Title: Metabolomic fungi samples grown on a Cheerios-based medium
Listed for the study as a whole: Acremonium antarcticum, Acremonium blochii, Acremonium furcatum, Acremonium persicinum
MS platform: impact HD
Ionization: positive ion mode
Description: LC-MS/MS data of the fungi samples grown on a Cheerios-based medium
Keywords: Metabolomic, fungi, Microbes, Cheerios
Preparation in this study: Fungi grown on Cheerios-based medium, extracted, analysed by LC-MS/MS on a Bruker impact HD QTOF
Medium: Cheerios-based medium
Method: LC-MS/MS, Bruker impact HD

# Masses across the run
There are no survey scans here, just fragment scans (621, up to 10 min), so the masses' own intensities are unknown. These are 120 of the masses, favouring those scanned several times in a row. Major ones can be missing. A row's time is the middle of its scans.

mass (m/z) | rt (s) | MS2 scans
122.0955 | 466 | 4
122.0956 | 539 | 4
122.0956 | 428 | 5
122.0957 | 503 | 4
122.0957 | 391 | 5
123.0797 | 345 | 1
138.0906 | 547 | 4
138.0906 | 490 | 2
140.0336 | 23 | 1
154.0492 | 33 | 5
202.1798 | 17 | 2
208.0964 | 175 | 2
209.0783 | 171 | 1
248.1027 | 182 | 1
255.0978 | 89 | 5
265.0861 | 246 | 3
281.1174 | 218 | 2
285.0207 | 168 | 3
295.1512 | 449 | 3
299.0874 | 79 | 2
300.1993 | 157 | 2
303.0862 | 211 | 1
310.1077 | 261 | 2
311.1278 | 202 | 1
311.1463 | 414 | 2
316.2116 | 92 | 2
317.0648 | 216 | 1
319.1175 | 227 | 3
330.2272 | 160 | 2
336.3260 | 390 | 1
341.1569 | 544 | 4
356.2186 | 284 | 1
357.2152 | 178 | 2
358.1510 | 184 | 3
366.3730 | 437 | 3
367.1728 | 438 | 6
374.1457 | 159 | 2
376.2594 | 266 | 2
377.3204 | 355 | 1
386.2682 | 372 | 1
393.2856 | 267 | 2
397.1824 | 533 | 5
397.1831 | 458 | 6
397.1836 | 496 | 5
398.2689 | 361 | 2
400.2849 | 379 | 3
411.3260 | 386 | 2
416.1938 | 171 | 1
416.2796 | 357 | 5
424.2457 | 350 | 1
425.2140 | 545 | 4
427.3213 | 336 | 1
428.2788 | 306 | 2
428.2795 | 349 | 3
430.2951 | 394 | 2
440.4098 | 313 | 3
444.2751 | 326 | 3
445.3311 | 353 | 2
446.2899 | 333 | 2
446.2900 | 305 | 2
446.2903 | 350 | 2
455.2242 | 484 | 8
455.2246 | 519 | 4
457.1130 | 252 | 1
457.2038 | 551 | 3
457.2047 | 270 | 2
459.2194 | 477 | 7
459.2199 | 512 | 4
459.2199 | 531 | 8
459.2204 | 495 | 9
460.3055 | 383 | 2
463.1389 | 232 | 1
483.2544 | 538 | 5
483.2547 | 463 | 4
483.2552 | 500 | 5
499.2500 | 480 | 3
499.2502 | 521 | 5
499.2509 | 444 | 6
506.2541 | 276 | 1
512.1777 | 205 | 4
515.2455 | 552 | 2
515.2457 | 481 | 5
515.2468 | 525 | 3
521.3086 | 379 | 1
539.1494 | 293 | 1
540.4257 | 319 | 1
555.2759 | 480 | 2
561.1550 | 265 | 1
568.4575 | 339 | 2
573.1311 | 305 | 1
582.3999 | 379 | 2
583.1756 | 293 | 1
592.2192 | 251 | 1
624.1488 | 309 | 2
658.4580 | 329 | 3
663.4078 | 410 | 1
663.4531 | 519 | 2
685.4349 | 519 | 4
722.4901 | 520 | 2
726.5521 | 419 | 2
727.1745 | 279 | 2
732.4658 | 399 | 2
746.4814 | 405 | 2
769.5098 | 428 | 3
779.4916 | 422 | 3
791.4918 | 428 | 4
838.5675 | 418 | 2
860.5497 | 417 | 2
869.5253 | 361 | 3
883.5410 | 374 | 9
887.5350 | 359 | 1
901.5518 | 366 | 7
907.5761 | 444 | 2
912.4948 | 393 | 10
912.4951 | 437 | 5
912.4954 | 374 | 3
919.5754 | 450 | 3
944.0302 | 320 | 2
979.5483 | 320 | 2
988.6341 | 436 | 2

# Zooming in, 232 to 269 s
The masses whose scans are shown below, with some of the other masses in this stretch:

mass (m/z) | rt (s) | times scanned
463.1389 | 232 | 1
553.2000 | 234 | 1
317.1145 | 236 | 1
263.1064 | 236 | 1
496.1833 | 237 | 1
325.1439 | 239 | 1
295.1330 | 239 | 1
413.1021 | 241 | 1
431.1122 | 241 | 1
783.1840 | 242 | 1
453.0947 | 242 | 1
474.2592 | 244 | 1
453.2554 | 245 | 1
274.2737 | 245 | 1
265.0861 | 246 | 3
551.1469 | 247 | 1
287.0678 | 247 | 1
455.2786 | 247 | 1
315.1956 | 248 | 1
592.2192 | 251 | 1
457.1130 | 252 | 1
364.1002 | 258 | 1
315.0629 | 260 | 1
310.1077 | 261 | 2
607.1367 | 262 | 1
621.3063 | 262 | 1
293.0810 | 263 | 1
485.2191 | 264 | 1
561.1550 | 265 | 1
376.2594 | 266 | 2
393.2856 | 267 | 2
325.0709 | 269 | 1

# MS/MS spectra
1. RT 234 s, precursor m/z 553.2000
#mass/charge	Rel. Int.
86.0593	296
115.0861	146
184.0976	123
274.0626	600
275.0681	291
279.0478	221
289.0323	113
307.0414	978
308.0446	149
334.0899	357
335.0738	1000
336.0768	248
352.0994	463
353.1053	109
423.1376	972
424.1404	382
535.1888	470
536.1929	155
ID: Neutral losses: H2O to 535.1888. Tentative formulas, best first: C29H33N2O7S+, score 0.63. Top candidate: [M+H]+ of C29H32N2O7S. Assuming C29H33N2O7S+: fragments: 535.1888 C29H31N2O6S+, 423.1376 C23H23N2O4S+, 352.0994 C20H18NO3S+, 335.0738 C20H15O3S+, 334.0899 C16H16NO7+, 307.0414 C18H11O3S+, 289.0323 C14H9O7+, 279.0478 C13H11O7+, 115.0861 C5H11N2O+, 86.0593 C4H8NO+.

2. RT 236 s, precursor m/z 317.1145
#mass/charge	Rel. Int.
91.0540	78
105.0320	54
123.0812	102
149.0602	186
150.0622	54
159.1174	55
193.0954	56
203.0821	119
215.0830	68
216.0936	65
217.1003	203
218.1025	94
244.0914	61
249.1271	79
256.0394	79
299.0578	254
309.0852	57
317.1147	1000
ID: Composition C19H18NaO3+; not identified further. This ion alone may not settle the call.

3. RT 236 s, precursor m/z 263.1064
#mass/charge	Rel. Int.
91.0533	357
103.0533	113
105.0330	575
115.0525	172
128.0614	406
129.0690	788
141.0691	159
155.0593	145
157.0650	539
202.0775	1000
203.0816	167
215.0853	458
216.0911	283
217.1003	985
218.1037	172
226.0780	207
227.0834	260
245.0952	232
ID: C18H15O2+; most likely C18H14O2 as [M+H]+. No structure assigned.
Peak assignments:
  245.0952: C18H13O+ (loss of H2O)
  217.1003: C17H13+ (loss of CH2O2)
  215.0853: C17H11+ (loss of CH4O2)
  202.0775: C16H10+•
  157.0650: C11H9O+
  141.0691: C11H9+
  129.0690: C10H9+
  128.0614: C10H8+•
  105.0330: C7H5O+
  103.0533: C8H7+
  91.0533: C7H7+

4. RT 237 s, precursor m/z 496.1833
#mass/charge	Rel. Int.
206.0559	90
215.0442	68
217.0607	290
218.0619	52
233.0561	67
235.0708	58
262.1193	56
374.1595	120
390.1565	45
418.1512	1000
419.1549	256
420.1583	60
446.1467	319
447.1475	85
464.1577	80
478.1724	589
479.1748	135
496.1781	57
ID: Neutral losses: H2O to 478.1724. Tentative formulas, best first: C22H31N3O8P+, score 0.65. Top candidate: [M+H]+ of C22H30N3O8P. Assuming C22H31N3O8P+: assigned ions: 478.1724 C22H29N3O7P+, 464.1577 C21H27N3O7P+, 446.1467 C21H25N3O6P+, 418.1512 C20H25N3O5P+, 390.1565 C19H25N3O4P+, 262.1193 C11H21NO4P+, 235.0708 C11H11N2O4+, 233.0561 C9H14O5P+, 215.0442 C11H7N2O3+.

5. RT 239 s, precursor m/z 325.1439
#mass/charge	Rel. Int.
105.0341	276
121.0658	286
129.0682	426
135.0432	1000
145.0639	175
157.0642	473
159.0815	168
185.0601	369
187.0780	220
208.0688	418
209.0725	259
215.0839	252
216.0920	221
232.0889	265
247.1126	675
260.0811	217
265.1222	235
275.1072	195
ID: Ion formula probably C20H21O4+.

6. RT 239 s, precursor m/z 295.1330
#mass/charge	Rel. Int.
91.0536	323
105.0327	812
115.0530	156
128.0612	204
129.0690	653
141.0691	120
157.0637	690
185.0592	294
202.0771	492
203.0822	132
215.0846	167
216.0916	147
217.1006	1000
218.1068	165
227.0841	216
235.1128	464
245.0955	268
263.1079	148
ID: Composition C19H19O3+; not identified further.
Peak assignments:
  245.0955: C18H13O+
  227.0841: C18H11+
  217.1006: C17H13+ (loss of C2H6O3)
  216.0916: C17H12+•
  215.0846: C17H11+
  202.0771: C16H10+•
  185.0592: C12H9O2+
  157.0637: C11H9O+
  141.0691: C11H9+
  129.0690: C10H9+
  128.0612: C10H8+•
  115.0530: C9H7+
  105.0327: C7H5O+
  91.0536: C7H7+

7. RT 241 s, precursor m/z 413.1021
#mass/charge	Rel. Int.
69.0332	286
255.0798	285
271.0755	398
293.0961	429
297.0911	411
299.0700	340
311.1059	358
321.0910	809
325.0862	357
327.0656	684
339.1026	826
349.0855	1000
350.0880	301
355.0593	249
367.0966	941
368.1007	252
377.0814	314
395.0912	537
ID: Ion formula probably C25H17O6+.
Peak assignments:
  395.0912: C25H15O5+ (loss of H2O)
  367.0966: C24H15O4+ (loss of CH2O2)
  349.0855: C24H13O3+ (loss of CH2O2 + H2O)
  321.0910: C23H13O2+ (loss of C2H4O4)
  311.1059: C22H15O2+
  299.0700: C20H11O3+
  297.0911: C21H13O2+
  293.0961: C22H13O+
  271.0755: C19H11O2+
  255.0798: C19H11O+
  69.0332: C4H5O+

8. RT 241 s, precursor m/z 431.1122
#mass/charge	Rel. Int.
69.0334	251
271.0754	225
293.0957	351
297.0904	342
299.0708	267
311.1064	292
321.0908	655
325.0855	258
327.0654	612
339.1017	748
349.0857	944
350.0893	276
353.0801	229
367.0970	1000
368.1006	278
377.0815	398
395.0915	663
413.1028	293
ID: Ion formula probably C25H19O7+.
Peak assignments:
  395.0915: C25H15O5+ (loss of 2 H2O)
  353.0801: C23H13O4+ (loss of C2H6O3)
  349.0857: C24H13O3+
  339.1017: C23H15O3+ (loss of C2H4O4)
  327.0654: C21H11O4+
  325.0855: C22H13O3+
  321.0908: C23H13O2+
  311.1064: C22H15O2+
  297.0904: C21H13O2+
  293.0957: C22H13O+
  271.0754: C19H11O2+
  69.0334: C4H5O+

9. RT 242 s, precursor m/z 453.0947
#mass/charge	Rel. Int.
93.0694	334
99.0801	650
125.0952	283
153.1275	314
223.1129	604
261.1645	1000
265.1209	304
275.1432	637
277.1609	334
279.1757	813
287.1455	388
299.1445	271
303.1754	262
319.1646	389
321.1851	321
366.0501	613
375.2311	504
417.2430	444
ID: Ion formula probably C25H18NaO7+. This ion alone may not settle the call. Much of the strong signal is not assigned to this ion.

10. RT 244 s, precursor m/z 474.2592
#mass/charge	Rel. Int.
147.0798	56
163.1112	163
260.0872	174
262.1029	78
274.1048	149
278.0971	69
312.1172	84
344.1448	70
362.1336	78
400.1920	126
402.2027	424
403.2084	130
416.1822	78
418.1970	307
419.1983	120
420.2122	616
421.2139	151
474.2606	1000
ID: By mass alone: 163.1112 C11H15O+.

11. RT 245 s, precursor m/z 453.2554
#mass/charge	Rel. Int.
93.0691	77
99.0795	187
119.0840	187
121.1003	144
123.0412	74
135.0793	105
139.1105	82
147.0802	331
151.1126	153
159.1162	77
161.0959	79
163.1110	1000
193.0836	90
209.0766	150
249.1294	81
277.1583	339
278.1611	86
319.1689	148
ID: By mass alone: 163.1110 C11H15O+, 159.1162 C12H15+, 121.1003 C9H13+, 93.0691 C7H9+.

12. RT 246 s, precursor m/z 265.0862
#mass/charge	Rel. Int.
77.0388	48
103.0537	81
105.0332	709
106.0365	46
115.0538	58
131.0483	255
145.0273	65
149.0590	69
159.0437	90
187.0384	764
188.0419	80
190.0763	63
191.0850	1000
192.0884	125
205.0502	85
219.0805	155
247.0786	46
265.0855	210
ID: Composition C17H13O3+; not identified further.
Peak assignments:
  265.0855: C17H13O3+ precursor
  219.0805: C16H11O+ (loss of CH2O2)
  191.0850: C15H11+ (loss of C2H2O3)
  187.0384: C11H7O3+ (loss of C6H6)
  159.0437: C10H7O2+
  149.0590: C9H9O2+
  145.0273: C9H5O2+
  131.0483: C9H7O+
  115.0538: C9H7+
  105.0332: C7H5O+
  103.0537: C8H7+
  77.0388: C6H5+

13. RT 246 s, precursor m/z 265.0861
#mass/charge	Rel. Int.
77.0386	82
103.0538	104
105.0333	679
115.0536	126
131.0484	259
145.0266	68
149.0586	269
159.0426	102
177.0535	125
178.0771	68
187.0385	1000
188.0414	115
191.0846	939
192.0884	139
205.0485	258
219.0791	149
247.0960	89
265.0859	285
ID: Composition C17H13O3+; not identified further.
Peak assignments:
  265.0859: C17H13O3+ precursor
  219.0791: C16H11O+ (loss of CH2O2)
  191.0846: C15H11+ (loss of C2H2O3)
  187.0385: C11H7O3+ (loss of C6H6)
  177.0535: C10H9O3+ (loss of C7H4)
  159.0426: C10H7O2+
  149.0586: C9H9O2+
  131.0484: C9H7O+
  115.0536: C9H7+
  105.0333: C7H5O+
  103.0538: C8H7+
  77.0386: C6H5+

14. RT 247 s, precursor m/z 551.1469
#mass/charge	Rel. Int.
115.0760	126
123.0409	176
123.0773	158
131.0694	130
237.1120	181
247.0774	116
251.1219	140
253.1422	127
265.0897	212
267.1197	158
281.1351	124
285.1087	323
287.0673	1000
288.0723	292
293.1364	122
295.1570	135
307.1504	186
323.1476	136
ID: Unknown.

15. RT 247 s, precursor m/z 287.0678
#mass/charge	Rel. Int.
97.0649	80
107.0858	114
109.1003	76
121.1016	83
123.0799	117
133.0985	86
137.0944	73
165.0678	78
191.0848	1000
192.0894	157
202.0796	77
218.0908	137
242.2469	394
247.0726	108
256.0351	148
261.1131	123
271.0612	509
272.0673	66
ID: Composition C17H12NaO3+; not identified further. This ion alone may not settle the call. Much of the strong signal is not assigned to this ion.

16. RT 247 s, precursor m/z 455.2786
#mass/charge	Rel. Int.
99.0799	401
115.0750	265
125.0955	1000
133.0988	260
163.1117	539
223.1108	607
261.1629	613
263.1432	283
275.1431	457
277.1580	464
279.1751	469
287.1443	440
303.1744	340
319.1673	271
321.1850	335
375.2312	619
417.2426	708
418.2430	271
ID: Ion formula probably C28H39O5+.
Peak assignments:
  375.2312: C26H31O2+
  321.1850: C22H25O2+
  277.1580: C20H21O+
  263.1432: C19H19O+
  261.1629: C20H21+
  223.1108: C16H15O+
  163.1117: C11H15O+
  125.0955: C8H13O+
  115.0750: C6H11O2+
  99.0799: C6H11O+

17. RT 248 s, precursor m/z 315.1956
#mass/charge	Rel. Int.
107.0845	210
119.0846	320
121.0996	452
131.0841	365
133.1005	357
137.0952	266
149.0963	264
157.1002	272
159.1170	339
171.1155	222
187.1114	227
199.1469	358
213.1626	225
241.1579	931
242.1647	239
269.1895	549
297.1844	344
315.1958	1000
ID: Composition C20H27O3+; not identified further.
Peak assignments:
  315.1958: C20H27O3+ precursor
  297.1844: C20H25O2+ (loss of H2O)
  269.1895: C19H25O+ (loss of CH2O2)
  242.1647: C17H22O+•
  241.1579: C17H21O+ (loss of C3H6O2)
  213.1626: C16H21+
  199.1469: C15H19+
  187.1114: C13H15O+
  171.1155: C13H15+
  159.1170: C12H15+
  157.1002: C12H13+
  149.0963: C10H13O+
  137.0952: C9H13O+
  133.1005: C10H13+
  131.0841: C10H11+
  119.0846: C9H11+
  107.0845: C8H11+

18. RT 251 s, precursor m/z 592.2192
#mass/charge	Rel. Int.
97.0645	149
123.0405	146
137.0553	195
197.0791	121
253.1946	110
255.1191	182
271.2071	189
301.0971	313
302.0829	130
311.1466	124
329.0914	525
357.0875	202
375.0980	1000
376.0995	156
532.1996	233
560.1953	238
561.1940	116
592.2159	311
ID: By mass alone: 97.0645 C6H9O+.

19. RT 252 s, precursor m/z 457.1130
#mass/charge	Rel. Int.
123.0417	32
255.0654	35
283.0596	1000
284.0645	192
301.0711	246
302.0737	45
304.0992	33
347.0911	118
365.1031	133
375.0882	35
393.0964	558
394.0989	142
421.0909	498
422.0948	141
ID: Ion formula probably C23H21O10+.
Peak assignments:
  421.0909: C23H17O8+ (loss of 2 H2O)
  393.0964: C22H17O7+ (loss of CH2O2 + H2O)
  347.0911: C21H15O5+
  283.0596: C16H11O5+

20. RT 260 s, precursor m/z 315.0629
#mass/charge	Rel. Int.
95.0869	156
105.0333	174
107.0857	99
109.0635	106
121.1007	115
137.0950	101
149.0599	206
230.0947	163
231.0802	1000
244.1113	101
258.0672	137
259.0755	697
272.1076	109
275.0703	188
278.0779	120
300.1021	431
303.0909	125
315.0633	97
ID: Ion formula probably C18H12NaO4+.
Structure candidates for C18H12O4 [M+Na]+, most likely first:
  Polyporic acid, O=C1C(O)=C(c2ccccc2)C(=O)C(O)=C1c1ccccc1, p=26%
  none of these, p=74%
Peak assignments:
  315.0633: C18H12NaO4+ precursor
  275.0703: C18H11O3+ (loss of HNaO)
  258.0672: C18H10O2+•
  231.0802: C17H11O+ (loss of CHNaO3)
  105.0333: C7H5O+

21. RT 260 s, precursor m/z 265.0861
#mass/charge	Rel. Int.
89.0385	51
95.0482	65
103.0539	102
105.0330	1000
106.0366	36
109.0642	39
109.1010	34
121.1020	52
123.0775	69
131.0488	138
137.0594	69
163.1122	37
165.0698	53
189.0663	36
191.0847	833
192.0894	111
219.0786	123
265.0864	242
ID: Composition C17H13O3+; not identified further.
Peak assignments:
  265.0864: C17H13O3+ precursor
  219.0786: C16H11O+ (loss of CH2O2)
  191.0847: C15H11+ (loss of C2H2O3)
  165.0698: C13H9+
  131.0488: C9H7O+
  105.0330: C7H5O+
  103.0539: C8H7+
  95.0482: C6H7O+
  89.0385: C7H5+

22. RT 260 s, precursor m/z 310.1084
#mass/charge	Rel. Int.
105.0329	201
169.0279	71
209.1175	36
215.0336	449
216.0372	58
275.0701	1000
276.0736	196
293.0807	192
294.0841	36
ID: C18H16NO4+; most likely C18H12O4 as [M+NH4]+. No structure assigned.
Structure candidates for C18H12O4 [M+NH4]+, most likely first:
  4-benzoyl-5-phenylfuran-3-carboxylic acid, O=C(O)c1coc(-c2ccccc2)c1C(=O)c1ccccc1, p=16%
  none of these, p=84%
Peak assignments:
  293.0807: C18H13O4+ (loss of NH3)
  275.0701: C18H11O3+ (loss of H2O + NH3)
  215.0336: C12H7O4+ (loss of C6H9N)
  105.0329: C7H5O+

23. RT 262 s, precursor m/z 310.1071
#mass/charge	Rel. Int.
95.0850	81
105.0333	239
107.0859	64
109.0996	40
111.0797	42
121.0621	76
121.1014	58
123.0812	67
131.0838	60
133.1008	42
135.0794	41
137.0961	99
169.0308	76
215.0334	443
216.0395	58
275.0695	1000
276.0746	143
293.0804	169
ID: C18H16NO4+; most likely C18H12O4 as [M+NH4]+. No structure assigned.
Structure candidates for C18H12O4 [M+NH4]+, most likely first:
  4-benzoyl-5-phenylfuran-3-carboxylic acid, O=C(O)c1coc(-c2ccccc2)c1C(=O)c1ccccc1, p=15%
  none of these, p=85%
Peak assignments:
  293.0804: C18H13O4+ (loss of NH3)
  275.0695: C18H11O3+ (loss of H2O + NH3)
  215.0334: C12H7O4+ (loss of C6H9N)
  135.0794: C9H11O+
  107.0859: C8H11+
  105.0333: C7H5O+

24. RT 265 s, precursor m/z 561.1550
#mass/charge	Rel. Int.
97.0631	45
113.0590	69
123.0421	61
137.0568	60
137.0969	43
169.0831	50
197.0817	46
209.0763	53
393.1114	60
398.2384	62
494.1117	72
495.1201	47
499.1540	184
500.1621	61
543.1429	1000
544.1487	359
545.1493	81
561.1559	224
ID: Formula only (level 4): C25H18F2N10O4, [M+H]+.
Peak assignments:
  561.1559: C25H19F2N10O4+ precursor
  543.1429: C25H17F2N10O3+ (loss of H2O)
  499.1540: C24H17F2N10O+ (loss of CH2O3)
  495.1201: C24H13F2N10O+
  209.0763: C12H11F2O+
  113.0590: C6H9O2+

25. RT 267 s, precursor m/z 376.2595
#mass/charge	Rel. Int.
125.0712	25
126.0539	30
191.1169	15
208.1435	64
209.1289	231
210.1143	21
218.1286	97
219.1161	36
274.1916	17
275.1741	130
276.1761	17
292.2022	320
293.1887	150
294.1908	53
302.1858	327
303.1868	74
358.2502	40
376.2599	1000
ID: Likely CC(C)(C)C(=O)Nc1cc(NC(=O)C(C)(C)C)cc(NC(=O)C(C)(C)C)c1 (C21H33N3O3, [M+H]+). Class: Benzene and substituted derivatives.
Structure candidates for C21H33N3O3 [M+H]+, most likely first:
  CC(C)(C)C(=O)Nc1cc(NC(=O)C(C)(C)C)cc(NC(=O)C(C)(C)C)c1, p=70%
  none of these, p=30%
Peak assignments:
  376.2599: C21H34N3O3+ precursor
  302.1858: C17H24N3O2+ (loss of C4H10O)
  292.2022: C18H28O3+•
  275.1741: C16H23N2O2+ from *c1cc(NC(=O)C(C)(C)C)cc(NC(=O)C(C)(C)C)c1
  218.1286: C12H16N3O+
  208.1435: C11H18N3O+
  191.1169: C11H15N2O+
  126.0539: C6H8NO2+
  125.0712: C6H9N2O+

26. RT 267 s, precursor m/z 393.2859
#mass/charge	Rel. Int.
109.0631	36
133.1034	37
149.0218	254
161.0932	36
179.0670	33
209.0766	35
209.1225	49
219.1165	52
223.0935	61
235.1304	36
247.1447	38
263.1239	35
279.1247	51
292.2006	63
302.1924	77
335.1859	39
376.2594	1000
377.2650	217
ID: Appears at about the same time as scan 25, and together they fit one molecule, C21H33N3O3, as [M+H]+ there and [M+NH4]+ here. Tentatively CC(C)(C)C(=O)Nc1cc(NC(=O)C(C)(C)C)cc(NC(=O)C(C)(C)C)c1 (C21H33N3O3, [M+NH4]+). Class: Benzene and substituted derivatives. This scan alone may not settle the call.
Structure candidates for C21H33N3O3 [M+NH4]+, most likely first:
  CC(C)(C)C(=O)Nc1cc(NC(=O)C(C)(C)C)cc(NC(=O)C(C)(C)C)c1, p=61%
  N-[3,5-bis(2-methylbutanoylamino)phenyl]-2-methylbutanamide, CCC(C)C(=O)Nc1cc(NC(=O)C(C)CC)cc(NC(=O)C(C)CC)c1, p=4%
  none of these, p=35%
Peak assignments:
  376.2594: C21H34N3O3+ (loss of NH3)
  292.2006: C16H26N3O2+

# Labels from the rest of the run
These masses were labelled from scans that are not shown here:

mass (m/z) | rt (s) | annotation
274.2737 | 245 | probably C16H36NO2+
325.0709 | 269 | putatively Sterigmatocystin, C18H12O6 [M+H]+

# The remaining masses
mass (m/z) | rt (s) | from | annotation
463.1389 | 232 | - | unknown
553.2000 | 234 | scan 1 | unknown
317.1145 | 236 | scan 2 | probably C19H18NaO3+
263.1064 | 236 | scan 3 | probably C18H14O2 [M+H]+
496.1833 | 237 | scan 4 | unknown
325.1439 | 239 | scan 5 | tentatively C20H21O4+
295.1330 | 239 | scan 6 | C19H19O3+
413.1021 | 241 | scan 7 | tentatively C25H17O6+
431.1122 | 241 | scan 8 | tentatively C25H19O7+
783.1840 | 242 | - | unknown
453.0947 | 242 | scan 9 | tentatively C25H18NaO7+ (the spectrum may be mixed)
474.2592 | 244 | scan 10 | unknown
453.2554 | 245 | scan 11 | unknown
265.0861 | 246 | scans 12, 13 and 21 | C17H13O3+
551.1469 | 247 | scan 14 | unknown
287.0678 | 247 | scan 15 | probably C17H12NaO3+ (the spectrum may be mixed)
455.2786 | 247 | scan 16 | tentatively C28H39O5+
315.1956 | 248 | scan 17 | C20H27O3+
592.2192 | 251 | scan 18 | unknown
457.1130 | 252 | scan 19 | tentatively C23H21O10+
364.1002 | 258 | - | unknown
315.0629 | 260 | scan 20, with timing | probably [M+Na]+ of the molecule that gives 310.1077 (C18H12O4)
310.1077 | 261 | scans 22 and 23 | probably C18H12O4 [M+NH4]+
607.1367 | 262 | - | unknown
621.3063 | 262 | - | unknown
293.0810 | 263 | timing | probably [M+H]+ of the molecule that gives 310.1077 (C18H12O4)
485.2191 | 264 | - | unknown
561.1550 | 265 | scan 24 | probably C25H18F2N10O4 [M+H]+
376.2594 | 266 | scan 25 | likely CC(C)(C)C(=O)Nc1cc(NC(=O)C(C)(C)C)cc(NC(=O)C(C)(C)C)c1, C21H33N3O3 [M+H]+, usually a lab contaminant
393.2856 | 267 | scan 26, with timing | probably [M+NH4]+ of the molecule that gives 376.2594 (C21H33N3O3), usually a lab contaminant

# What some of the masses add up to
- At 261 s, 3 masses probably come from one molecule, C18H12O4: 310.1077 [M+NH4]+, 293.0810 [M+H]+ and 315.0629 [M+Na]+.
- At 266 s, 2 masses probably come from one molecule, likely CC(C)(C)C(=O)Nc1cc(NC(=O)C(C)(C)C)cc(NC(=O)C(C)(C)C)c1 (C21H33N3O3), usually a lab contaminant: 376.2594 [M+H]+ and 393.2856 [M+NH4]+.